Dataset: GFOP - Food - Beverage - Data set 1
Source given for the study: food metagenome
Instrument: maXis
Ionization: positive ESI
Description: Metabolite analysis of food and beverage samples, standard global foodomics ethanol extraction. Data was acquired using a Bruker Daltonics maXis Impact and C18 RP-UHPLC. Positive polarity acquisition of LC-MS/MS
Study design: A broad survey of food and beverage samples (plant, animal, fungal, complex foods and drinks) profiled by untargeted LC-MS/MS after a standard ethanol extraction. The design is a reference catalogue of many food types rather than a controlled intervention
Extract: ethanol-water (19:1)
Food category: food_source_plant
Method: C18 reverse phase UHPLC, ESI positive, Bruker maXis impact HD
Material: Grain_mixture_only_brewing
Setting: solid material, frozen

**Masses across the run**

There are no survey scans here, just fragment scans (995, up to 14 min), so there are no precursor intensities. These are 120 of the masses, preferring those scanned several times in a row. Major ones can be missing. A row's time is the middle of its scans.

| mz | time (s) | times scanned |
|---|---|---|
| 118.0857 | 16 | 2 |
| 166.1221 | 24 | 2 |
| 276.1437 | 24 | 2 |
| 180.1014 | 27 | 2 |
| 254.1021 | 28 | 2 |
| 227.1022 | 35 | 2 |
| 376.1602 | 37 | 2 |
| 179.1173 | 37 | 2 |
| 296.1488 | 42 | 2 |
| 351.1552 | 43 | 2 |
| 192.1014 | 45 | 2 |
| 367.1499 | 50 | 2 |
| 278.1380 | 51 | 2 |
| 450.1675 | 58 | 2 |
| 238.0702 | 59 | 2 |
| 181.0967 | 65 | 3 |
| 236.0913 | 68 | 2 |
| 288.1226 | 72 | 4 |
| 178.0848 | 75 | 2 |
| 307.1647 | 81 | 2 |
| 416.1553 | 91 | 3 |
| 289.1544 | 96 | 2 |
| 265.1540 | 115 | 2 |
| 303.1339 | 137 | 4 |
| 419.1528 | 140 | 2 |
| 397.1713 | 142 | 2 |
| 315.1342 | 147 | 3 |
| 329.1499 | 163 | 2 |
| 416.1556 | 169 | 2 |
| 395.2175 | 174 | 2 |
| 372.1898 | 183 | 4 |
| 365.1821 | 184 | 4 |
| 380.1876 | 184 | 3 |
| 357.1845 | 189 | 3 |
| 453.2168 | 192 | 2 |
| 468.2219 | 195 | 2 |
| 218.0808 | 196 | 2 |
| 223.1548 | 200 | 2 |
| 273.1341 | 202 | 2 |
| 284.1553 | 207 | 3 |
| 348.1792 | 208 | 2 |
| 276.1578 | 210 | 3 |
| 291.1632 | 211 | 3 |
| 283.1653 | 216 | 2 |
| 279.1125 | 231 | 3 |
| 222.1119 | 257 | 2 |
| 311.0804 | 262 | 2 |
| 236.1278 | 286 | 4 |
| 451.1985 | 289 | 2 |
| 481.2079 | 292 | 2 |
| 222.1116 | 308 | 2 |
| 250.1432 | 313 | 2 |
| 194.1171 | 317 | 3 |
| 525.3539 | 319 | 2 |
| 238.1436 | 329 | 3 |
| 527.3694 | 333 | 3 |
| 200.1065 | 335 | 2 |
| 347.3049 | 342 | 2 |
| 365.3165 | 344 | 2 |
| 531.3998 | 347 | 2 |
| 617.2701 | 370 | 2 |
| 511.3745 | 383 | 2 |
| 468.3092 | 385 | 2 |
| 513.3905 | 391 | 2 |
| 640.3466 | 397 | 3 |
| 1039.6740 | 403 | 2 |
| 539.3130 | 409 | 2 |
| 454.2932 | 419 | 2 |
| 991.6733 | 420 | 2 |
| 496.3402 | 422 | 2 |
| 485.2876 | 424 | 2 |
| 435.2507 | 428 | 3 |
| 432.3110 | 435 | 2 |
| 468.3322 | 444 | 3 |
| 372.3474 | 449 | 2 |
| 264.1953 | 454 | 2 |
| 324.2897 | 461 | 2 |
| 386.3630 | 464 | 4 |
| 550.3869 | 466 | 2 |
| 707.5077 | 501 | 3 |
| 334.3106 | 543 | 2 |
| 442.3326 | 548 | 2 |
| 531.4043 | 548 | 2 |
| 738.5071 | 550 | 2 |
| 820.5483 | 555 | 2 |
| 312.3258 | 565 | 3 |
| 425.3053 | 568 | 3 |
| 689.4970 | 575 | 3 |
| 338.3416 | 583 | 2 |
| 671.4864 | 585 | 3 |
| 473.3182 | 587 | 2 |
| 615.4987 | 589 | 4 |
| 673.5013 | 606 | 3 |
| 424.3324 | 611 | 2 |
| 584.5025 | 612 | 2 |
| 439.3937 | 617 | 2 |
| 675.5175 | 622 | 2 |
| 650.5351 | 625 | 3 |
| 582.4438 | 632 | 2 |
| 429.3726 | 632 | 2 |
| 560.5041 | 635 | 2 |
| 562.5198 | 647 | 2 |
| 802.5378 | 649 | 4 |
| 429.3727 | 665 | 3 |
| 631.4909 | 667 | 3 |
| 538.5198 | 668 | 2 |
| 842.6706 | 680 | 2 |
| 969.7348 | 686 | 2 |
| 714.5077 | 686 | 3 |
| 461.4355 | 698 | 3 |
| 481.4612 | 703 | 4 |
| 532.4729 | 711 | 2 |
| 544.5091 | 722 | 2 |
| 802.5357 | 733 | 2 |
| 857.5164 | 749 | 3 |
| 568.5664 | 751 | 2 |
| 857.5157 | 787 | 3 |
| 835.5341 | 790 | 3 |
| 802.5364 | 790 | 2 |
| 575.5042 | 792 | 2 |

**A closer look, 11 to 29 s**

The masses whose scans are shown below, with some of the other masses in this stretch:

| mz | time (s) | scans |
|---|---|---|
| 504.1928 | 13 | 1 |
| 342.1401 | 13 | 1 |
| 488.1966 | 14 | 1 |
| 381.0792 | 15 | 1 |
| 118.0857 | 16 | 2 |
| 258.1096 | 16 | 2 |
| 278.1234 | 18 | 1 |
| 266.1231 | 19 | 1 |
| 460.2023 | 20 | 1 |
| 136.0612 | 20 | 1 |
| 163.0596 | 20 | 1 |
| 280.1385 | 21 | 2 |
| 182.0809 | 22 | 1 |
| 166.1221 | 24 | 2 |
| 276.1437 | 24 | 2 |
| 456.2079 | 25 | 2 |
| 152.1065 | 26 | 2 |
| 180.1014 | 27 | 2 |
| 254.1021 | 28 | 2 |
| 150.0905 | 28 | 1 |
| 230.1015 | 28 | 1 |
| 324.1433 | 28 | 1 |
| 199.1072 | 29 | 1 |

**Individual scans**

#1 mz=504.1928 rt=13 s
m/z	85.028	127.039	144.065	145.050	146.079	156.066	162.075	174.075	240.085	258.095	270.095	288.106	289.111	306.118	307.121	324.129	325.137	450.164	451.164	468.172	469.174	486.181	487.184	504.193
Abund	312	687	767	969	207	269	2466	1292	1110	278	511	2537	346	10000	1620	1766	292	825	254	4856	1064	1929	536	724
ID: C18H34NO15+; most likely C18H33NO15 as [M+H]+. No structure assigned.
Fragment ions:
- 504.193: C18H34NO15+ precursor
- 486.181: C18H32NO14+
- 468.172: C18H30NO13+
- 324.129: C12H22NO9+
- 306.118: C12H20NO8+
- 270.095: C12H16NO6+
- 240.085: C11H14NO5+
- 174.075: C7H12NO4+
- 162.075: C6H12NO4+
- 144.065: C6H10NO3+
- 127.039: C6H7O3+

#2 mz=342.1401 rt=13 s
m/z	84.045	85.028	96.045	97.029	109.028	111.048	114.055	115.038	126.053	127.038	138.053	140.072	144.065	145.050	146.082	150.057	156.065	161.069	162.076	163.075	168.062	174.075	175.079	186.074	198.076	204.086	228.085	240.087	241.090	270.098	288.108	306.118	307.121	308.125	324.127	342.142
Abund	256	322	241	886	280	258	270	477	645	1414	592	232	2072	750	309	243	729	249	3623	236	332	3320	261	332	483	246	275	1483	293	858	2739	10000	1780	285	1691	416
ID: C12H24NO10+; most likely C12H23NO10 as [M+H]+. No structure assigned.
Fragment ions:
- 342.142: C12H24NO10+ precursor
- 324.127: C12H22NO9+
- 306.118: C12H20NO8+
- 288.108: C12H18NO7+
- 270.098: C12H16NO6+
- 240.087: C11H14NO5+
- 198.076: C9H12NO4+
- 174.075: C7H12NO4+
- 162.076: C6H12NO4+
- 156.065: C7H10NO3+
- 144.065: C6H10NO3+
- 127.038: C6H7O3+
- 115.038: C5H7O3+
- 97.029: C5H5O2+

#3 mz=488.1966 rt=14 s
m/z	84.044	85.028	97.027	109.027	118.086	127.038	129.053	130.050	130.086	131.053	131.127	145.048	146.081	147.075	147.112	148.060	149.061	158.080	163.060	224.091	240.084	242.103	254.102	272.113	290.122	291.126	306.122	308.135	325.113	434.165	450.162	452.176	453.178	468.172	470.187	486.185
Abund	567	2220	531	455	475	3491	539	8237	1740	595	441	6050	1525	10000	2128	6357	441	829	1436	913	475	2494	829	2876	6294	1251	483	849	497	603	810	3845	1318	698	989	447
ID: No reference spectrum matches. No confident formula. Losses from the precursor: 2 H2O to 452.176. Small ions: 147.112 C6H15N2O2+, 147.075 C5H11N2O3+, 146.081 C6H12NO3+, 130.050 C5H8NO3+, 85.028 C4H5O2+, 84.044 C4H6NO+.

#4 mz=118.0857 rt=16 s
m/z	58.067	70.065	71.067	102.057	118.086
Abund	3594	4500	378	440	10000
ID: Ion formula C5H12NO2+; adduct and structure open.
Fragment ions:
- 118.086: C5H12NO2+ precursor
- 70.065: C4H8N+

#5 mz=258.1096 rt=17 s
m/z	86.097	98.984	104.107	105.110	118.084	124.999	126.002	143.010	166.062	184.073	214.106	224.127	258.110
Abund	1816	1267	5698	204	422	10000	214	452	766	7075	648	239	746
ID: C8H20NO6P, seen as [M+H]+. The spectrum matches Glycero-3-phosphocholine, [O-]P(=O)(OCC[N+](C)(C)C)OCC(O)CO (MSI level 2). (Glycerophospholipids).
Fragment ions:
- 258.110: C8H21NO6P+ precursor
- 184.073: C5H15NO4P+ phosphocholine head group
- 166.062: C5H13NO3P+ (*P(=O)([O-])OCC[N+](C)(C)C)
- 124.999: C2H6O4P+
- 104.107: C5H14NO+ choline
- 98.984: H4O4P+
- 86.097: C5H12N+

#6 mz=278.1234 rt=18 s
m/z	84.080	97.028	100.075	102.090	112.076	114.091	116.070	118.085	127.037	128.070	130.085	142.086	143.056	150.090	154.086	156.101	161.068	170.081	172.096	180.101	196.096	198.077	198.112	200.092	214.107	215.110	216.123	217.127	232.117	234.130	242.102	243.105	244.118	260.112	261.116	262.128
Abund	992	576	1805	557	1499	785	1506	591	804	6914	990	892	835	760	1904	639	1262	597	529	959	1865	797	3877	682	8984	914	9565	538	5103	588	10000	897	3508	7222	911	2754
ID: C11H20NO7+; most likely C11H19NO7 as [M+H]+. No structure assigned. Likely class: Carboxylic acids and derivatives.
Fragment ions:
- 260.112: C11H18NO6+
- 242.102: C11H16NO5+
- 232.117: C10H18NO5+
- 216.123: C10H18NO4+
- 214.107: C10H16NO4+
- 198.112: C10H16NO3+
- 196.096: C10H14NO3+
- 180.101: C10H14NO2+
- 172.096: C8H14NO3+
- 170.081: C8H12NO3+
- 156.101: C8H14NO2+
- 154.086: C8H12NO2+
- 150.090: C9H12NO+
- 142.086: C7H12NO2+
- 128.070: C6H10NO2+
- 116.070: C5H10NO2+
- 114.091: C6H12NO+
- 112.076: C6H10NO+
- 102.090: C5H12NO+
- 100.075: C5H10NO+
- 97.028: C5H5O2+
- 84.080: C5H10N+
Possible structures for C11H19NO7 [M+H]+ (probability):
- 0.25 O=C(CN1CCCC1C(=O)O)C(O)C(O)C(O)CO
- 0.12 O=C(O)C1CCCN1CC1(O)OCC(O)C(O)C1O
- 0.07 N-(1-Deoxy-1-fructosyl)proline, O=C(O)C1CCCN1CC1(O)OC(CO)C(O)C1O
- 0.05 O=C(O)C1CCCN1C1C(O)OC(CO)C(O)C1O
- 0.51 not listed

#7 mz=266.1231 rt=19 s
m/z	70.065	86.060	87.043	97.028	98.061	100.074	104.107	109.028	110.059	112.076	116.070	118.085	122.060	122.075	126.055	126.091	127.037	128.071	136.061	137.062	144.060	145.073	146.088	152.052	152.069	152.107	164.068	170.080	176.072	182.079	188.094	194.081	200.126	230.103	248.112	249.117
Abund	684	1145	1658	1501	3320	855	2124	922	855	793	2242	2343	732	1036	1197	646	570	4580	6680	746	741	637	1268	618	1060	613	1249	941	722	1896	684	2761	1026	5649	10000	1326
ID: C10H20NO7+; most likely C10H19NO7 as [M+H]+. No structure assigned.
Fragment ions:
- 248.112: C10H18NO6+
- 230.103: C10H16NO5+
- 194.081: C10H12NO3+
- 152.107: C9H14NO+
- 152.069: C8H10NO2+
- 136.061: C4H10NO4+
- 128.071: C6H10NO2+
- 126.091: C7H12NO+
- 126.055: C6H8NO2+
- 122.060: C7H8NO+
- 118.085: C5H12NO2+
- 116.070: C5H10NO2+
- 112.076: C6H10NO+
- 110.059: C6H8NO+
- 109.028: C6H5O2+
- 104.107: C5H14NO+
- 98.061: C5H8NO+
- 97.028: C5H5O2+
- 87.043: C4H7O2+
- 86.060: C4H8NO+
- 70.065: C4H8N+
Possible structures for C10H19NO7 [M+H]+ (probability):
- 0.19 1-[(3-carboxypropyl)amino]-1-deoxy-fructofuranose, O=C(O)CCCNCC1(O)OC(CO)C(O)C1O
- 0.07 O=C(O)CCCNCC1(O)OCC(O)C(O)C1O
- 0.04 O=CC(NCCCC(=O)O)C(O)C(O)C(O)CO (in silico)
- 0.04 O=C(O)CCCNC1C(O)OC(CO)C(O)C1O
- 0.66 not listed

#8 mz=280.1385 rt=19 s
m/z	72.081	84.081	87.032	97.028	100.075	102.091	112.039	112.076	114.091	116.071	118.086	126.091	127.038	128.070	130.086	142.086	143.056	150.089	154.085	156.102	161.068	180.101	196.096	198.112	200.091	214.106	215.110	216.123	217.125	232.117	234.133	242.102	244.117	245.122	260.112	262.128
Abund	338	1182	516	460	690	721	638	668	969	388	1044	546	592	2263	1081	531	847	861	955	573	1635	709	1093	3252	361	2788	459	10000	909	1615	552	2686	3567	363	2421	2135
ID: C11H22NO7+; most likely C11H21NO7 as [M+H]+. No structure assigned. Likely class: Carboxylic acids and derivatives.
Fragment ions:
- 262.128: C11H20NO6+
- 244.117: C11H18NO5+
- 234.133: C10H20NO5+
- 232.117: C10H18NO5+
- 216.123: C10H18NO4+
- 214.106: C10H16NO4+
- 198.112: C10H16NO3+
- 196.096: C10H14NO3+
- 180.101: C10H14NO2+
- 156.102: C8H14NO2+
- 154.085: C8H12NO2+
- 142.086: C7H12NO2+
- 130.086: C6H12NO2+
- 128.070: C6H10NO2+
- 127.038: C6H7O3+
- 126.091: C7H12NO+
- 118.086: C5H12NO2+
- 114.091: C6H12NO+
- 112.076: C6H10NO+
- 112.039: C5H6NO2+
- 102.091: C5H12NO+
- 100.075: C5H10NO+
- 97.028: C5H5O2+
- 84.081: C5H10N+
Possible structures for C11H21NO7 [M+H]+ (probability):
- 0.22 CC(C)C(NCC(=O)C(O)C(O)C(O)CO)C(=O)O
- 0.20 N-(1-Deoxy-1-fructosyl)valine, CC(C)C(NCC1(O)OC(CO)C(O)C1O)C(=O)O
- 0.19 N-(1-deoxy-fructopyranos-1-yl)-valine betaine, CC(C)C(NCC1(O)OCC(O)C(O)C1O)C(=O)O
- 0.08 CC(C)C(NC(C=O)C(O)C(O)C(O)CO)C(=O)O
- 0.31 not listed

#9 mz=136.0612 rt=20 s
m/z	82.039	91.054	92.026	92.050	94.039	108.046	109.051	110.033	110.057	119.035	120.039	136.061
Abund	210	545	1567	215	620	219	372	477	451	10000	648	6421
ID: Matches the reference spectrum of Adenine. Formula C5H5N5, ion [M+H]+, structure Nc1ncnc2[nH]cnc12. Belongs to Organoheterocyclic compounds > Imidazopyrimidines.
Fragment ions:
- 136.061: C5H6N5+ precursor
- 119.035: C5H3N4+
- 109.051: C4H5N4+
- 94.039: C4H4N3+
- 82.039: C3H4N3+

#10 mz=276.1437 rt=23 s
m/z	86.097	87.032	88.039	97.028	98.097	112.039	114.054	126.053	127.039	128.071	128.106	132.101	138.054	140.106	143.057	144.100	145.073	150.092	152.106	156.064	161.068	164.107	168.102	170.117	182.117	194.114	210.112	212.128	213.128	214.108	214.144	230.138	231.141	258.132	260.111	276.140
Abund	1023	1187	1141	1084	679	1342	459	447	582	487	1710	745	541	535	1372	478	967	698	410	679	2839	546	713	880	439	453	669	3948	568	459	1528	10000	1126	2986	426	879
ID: Ion formula C12H22NO6+; adduct and structure open. Likely class: Carboxylic acids and derivatives.
Fragment ions:
- 276.140: C12H22NO6+ precursor
- 260.111: C11H18NO6+
- 258.132: C12H20NO5+
- 230.138: C11H20NO4+
- 214.144: C11H20NO3+
- 212.128: C11H18NO3+
- 210.112: C11H16NO3+
- 182.117: C10H16NO2+
- 170.117: C9H16NO2+
- 168.102: C9H14NO2+
- 164.107: C10H14NO+
- 156.064: C7H10NO3+
- 152.106: C9H14NO+
- 140.106: C8H14NO+
- 138.054: C7H8NO2+
- 132.101: C6H14NO2+
- 128.106: C7H14NO+
- 128.071: C6H10NO2+
- 127.039: C6H7O3+
- 114.054: C5H8NO2+
- 112.039: C5H6NO2+
- 98.097: C6H12N+
- 97.028: C5H5O2+
- 88.039: C3H6NO2+

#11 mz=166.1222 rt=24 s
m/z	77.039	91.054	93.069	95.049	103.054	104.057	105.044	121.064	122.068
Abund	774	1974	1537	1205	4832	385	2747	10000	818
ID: Ion formula C10H16NO+; adduct and structure open.
Fragment ions:
- 121.064: C8H9O+
- 103.054: C8H7+
- 95.049: C6H7O+
- 93.069: C7H9+
- 91.054: C7H7+
- 77.039: C6H5+

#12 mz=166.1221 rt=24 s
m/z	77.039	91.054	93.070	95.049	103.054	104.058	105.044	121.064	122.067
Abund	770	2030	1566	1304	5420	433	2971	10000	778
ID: Ion formula C10H16NO+; adduct and structure open.
Fragment ions:
- 121.064: C8H9O+
- 103.054: C8H7+
- 95.049: C6H7O+
- 93.070: C7H9+
- 91.054: C7H7+
- 77.039: C6H5+

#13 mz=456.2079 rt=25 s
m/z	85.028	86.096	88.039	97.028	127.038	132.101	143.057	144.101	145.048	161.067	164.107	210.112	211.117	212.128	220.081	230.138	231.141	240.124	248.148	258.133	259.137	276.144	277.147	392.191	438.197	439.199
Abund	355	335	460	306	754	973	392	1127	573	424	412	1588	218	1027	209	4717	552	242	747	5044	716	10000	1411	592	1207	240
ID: C18H34NO12+; most likely C18H33NO12 as [M+H]+. No structure assigned.
Fragment ions:
- 438.197: C18H32NO11+
- 392.191: C17H30NO9+
- 276.144: C12H22NO6+
- 258.133: C12H20NO5+
- 248.148: C11H22NO5+
- 230.138: C11H20NO4+
- 212.128: C11H18NO3+
- 210.112: C11H16NO3+
- 164.107: C10H14NO+
- 145.048: C6H9O4+
- 144.101: C7H14NO2+
- 132.101: C6H14NO2+
- 127.038: C6H7O3+
- 88.039: C3H6NO2+
Possible structures for C18H33NO12 [M+H]+ (probability):
- 0.23 CC(C)CC(NCC1(O)OCC(O)C(OC2OC(CO)C(O)C(O)C2O)C1O)C(=O)O
- 0.13 CC(C)CC(NCC1(O)OC(CO)C(OC2OC(CO)C(O)C(O)C2O)C1O)C(=O)O
- 0.64 not listed

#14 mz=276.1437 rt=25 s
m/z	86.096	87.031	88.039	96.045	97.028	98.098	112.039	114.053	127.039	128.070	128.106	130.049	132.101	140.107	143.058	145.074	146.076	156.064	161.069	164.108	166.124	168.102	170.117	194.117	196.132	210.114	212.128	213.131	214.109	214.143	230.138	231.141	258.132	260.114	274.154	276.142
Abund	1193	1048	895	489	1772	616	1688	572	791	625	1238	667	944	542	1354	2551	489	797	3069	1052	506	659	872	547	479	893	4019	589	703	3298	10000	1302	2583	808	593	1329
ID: Ion formula C12H22NO6+; adduct and structure open. Likely class: Carboxylic acids and derivatives.
Fragment ions:
- 276.142: C12H22NO6+ precursor
- 258.132: C12H20NO5+
- 230.138: C11H20NO4+
- 214.143: C11H20NO3+
- 212.128: C11H18NO3+
- 196.132: C11H18NO2+
- 194.117: C11H16NO2+
- 170.117: C9H16NO2+
- 168.102: C9H14NO2+
- 140.107: C8H14NO+
- 132.101: C6H14NO2+
- 130.049: C5H8NO3+
- 128.070: C6H10NO2+
- 127.039: C6H7O3+
- 112.039: C5H6NO2+
- 97.028: C5H5O2+
- 96.045: C5H6NO+
- 88.039: C3H6NO2+
- 86.096: C5H12N+

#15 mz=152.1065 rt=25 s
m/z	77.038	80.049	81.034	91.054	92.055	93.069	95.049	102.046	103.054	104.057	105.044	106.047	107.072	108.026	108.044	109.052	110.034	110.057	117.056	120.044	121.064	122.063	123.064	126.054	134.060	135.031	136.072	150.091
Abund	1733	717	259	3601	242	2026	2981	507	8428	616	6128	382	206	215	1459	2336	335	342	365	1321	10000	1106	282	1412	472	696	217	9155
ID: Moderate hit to N-Methyltyramine, N(C)CCc1ccc(O)cc1; C9H13NO as [M+H]+. The formula is firmer than the structure. Compound class: Benzene and substituted derivatives.
Fragment ions:
- 121.064: C8H9O+
- 103.054: C8H7+
- 95.049: C6H7O+
- 93.069: C7H9+
- 91.054: C7H7+
- 77.038: C6H5+

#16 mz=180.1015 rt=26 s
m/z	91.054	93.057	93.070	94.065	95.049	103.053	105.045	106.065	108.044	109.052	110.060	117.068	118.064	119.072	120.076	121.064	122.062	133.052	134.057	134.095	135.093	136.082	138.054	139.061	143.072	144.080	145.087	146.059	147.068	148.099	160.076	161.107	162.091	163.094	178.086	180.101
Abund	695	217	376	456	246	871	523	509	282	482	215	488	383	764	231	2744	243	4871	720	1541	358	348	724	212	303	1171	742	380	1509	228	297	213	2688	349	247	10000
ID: C10H14NO2+; most likely C10H13NO2 as [M+H]+. No structure assigned.
Fragment ions:
- 180.101: C10H14NO2+ precursor
- 162.091: C10H12NO+
- 147.068: C9H9NO+•
- 146.059: C9H8NO+
- 144.080: C10H10N+
- 138.054: C7H8NO2+
- 134.095: C9H12N+
- 133.052: C8H7NO+•
- 121.064: C8H9O+
- 119.072: C8H9N+•
- 118.064: C8H8N+
- 110.060: C6H8NO+
- 108.044: C6H6NO+
- 106.065: C7H8N+
- 103.053: C8H7+
- 95.049: C6H7O+
- 94.065: C6H8N+
- 93.070: C7H9+
- 91.054: C7H7+

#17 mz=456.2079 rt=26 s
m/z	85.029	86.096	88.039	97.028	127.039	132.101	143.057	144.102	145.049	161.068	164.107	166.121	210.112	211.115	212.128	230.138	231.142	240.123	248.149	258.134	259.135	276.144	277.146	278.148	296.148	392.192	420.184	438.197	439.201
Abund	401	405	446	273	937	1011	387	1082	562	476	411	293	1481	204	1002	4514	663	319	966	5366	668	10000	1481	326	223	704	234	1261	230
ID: C18H34NO12+; most likely C18H33NO12 as [M+H]+. No structure assigned.
Fragment ions:
- 438.197: C18H32NO11+
- 392.192: C17H30NO9+
- 276.144: C12H22NO6+
- 258.134: C12H20NO5+
- 248.149: C11H22NO5+
- 230.138: C11H20NO4+
- 212.128: C11H18NO3+
- 210.112: C11H16NO3+
- 164.107: C10H14NO+
- 145.049: C6H9O4+
- 144.102: C7H14NO2+
- 132.101: C6H14NO2+
- 127.039: C6H7O3+
- 88.039: C3H6NO2+
- 86.096: C5H12N+
- 85.029: C4H5O2+
Possible structures for C18H33NO12 [M+H]+ (probability):
- 0.23 CC(C)CC(NCC1(O)OCC(O)C(OC2OC(CO)C(O)C(O)C2O)C1O)C(=O)O
- 0.13 CC(C)CC(NCC1(O)OC(CO)C(OC2OC(CO)C(O)C(O)C2O)C1O)C(=O)O
- 0.64 not listed

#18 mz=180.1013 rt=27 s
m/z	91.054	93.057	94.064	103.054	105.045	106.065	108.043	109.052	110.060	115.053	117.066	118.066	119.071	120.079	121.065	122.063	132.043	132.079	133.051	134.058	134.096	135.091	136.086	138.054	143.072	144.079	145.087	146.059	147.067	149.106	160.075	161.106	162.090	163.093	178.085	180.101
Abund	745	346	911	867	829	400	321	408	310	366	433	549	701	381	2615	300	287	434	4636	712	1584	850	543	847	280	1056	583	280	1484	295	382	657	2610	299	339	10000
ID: C10H14NO2+; most likely C10H13NO2 as [M+H]+. No structure assigned.
Fragment ions:
- 180.101: C10H14NO2+ precursor
- 162.090: C10H12NO+
- 147.067: C9H9NO+•
- 146.059: C9H8NO+
- 145.087: C10H11N+•
- 138.054: C7H8NO2+
- 134.096: C9H12N+
- 133.051: C8H7NO+•
- 132.043: C8H6NO+
- 121.065: C8H9O+
- 118.066: C8H8N+
- 115.053: C9H7+
- 110.060: C6H8NO+
- 108.043: C6H6NO+
- 106.065: C7H8N+
- 103.054: C8H7+
- 94.064: C6H8N+
- 91.054: C7H7+

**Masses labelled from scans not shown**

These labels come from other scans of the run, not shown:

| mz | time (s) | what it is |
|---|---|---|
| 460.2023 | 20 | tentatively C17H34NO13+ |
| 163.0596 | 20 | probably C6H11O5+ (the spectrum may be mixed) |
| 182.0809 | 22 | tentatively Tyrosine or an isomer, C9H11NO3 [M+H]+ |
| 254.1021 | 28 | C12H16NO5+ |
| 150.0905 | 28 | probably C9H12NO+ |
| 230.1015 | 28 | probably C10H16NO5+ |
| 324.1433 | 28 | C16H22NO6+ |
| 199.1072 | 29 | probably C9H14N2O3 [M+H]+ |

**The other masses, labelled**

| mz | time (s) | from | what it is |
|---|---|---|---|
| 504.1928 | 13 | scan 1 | probably C18H33NO15 [M+H]+ |
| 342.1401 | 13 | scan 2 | probably C12H23NO10 [M+H]+ |
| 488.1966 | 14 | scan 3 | unassigned |
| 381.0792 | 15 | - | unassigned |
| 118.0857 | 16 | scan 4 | C5H12NO2+ |
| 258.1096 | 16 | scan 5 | putatively Glycero-3-phosphocholine, C8H20NO6P [M+H]+ |
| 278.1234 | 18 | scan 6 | probably C11H19NO7 [M+H]+ |
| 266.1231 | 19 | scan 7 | probably C10H19NO7 [M+H]+ |
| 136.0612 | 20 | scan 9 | putatively Adenine, C5H5N5 [M+H]+ |
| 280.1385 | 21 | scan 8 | probably C11H21NO7 [M+H]+ |
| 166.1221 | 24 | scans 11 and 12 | C10H16NO+ |
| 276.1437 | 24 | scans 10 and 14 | C12H22NO6+ |
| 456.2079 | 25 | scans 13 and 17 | probably C18H33NO12 [M+H]+ |
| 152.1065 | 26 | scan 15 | tentatively N-Methyltyramine or an isomer, C9H13NO [M+H]+ |
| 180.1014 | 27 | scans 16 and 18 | probably C10H13NO2 [M+H]+ |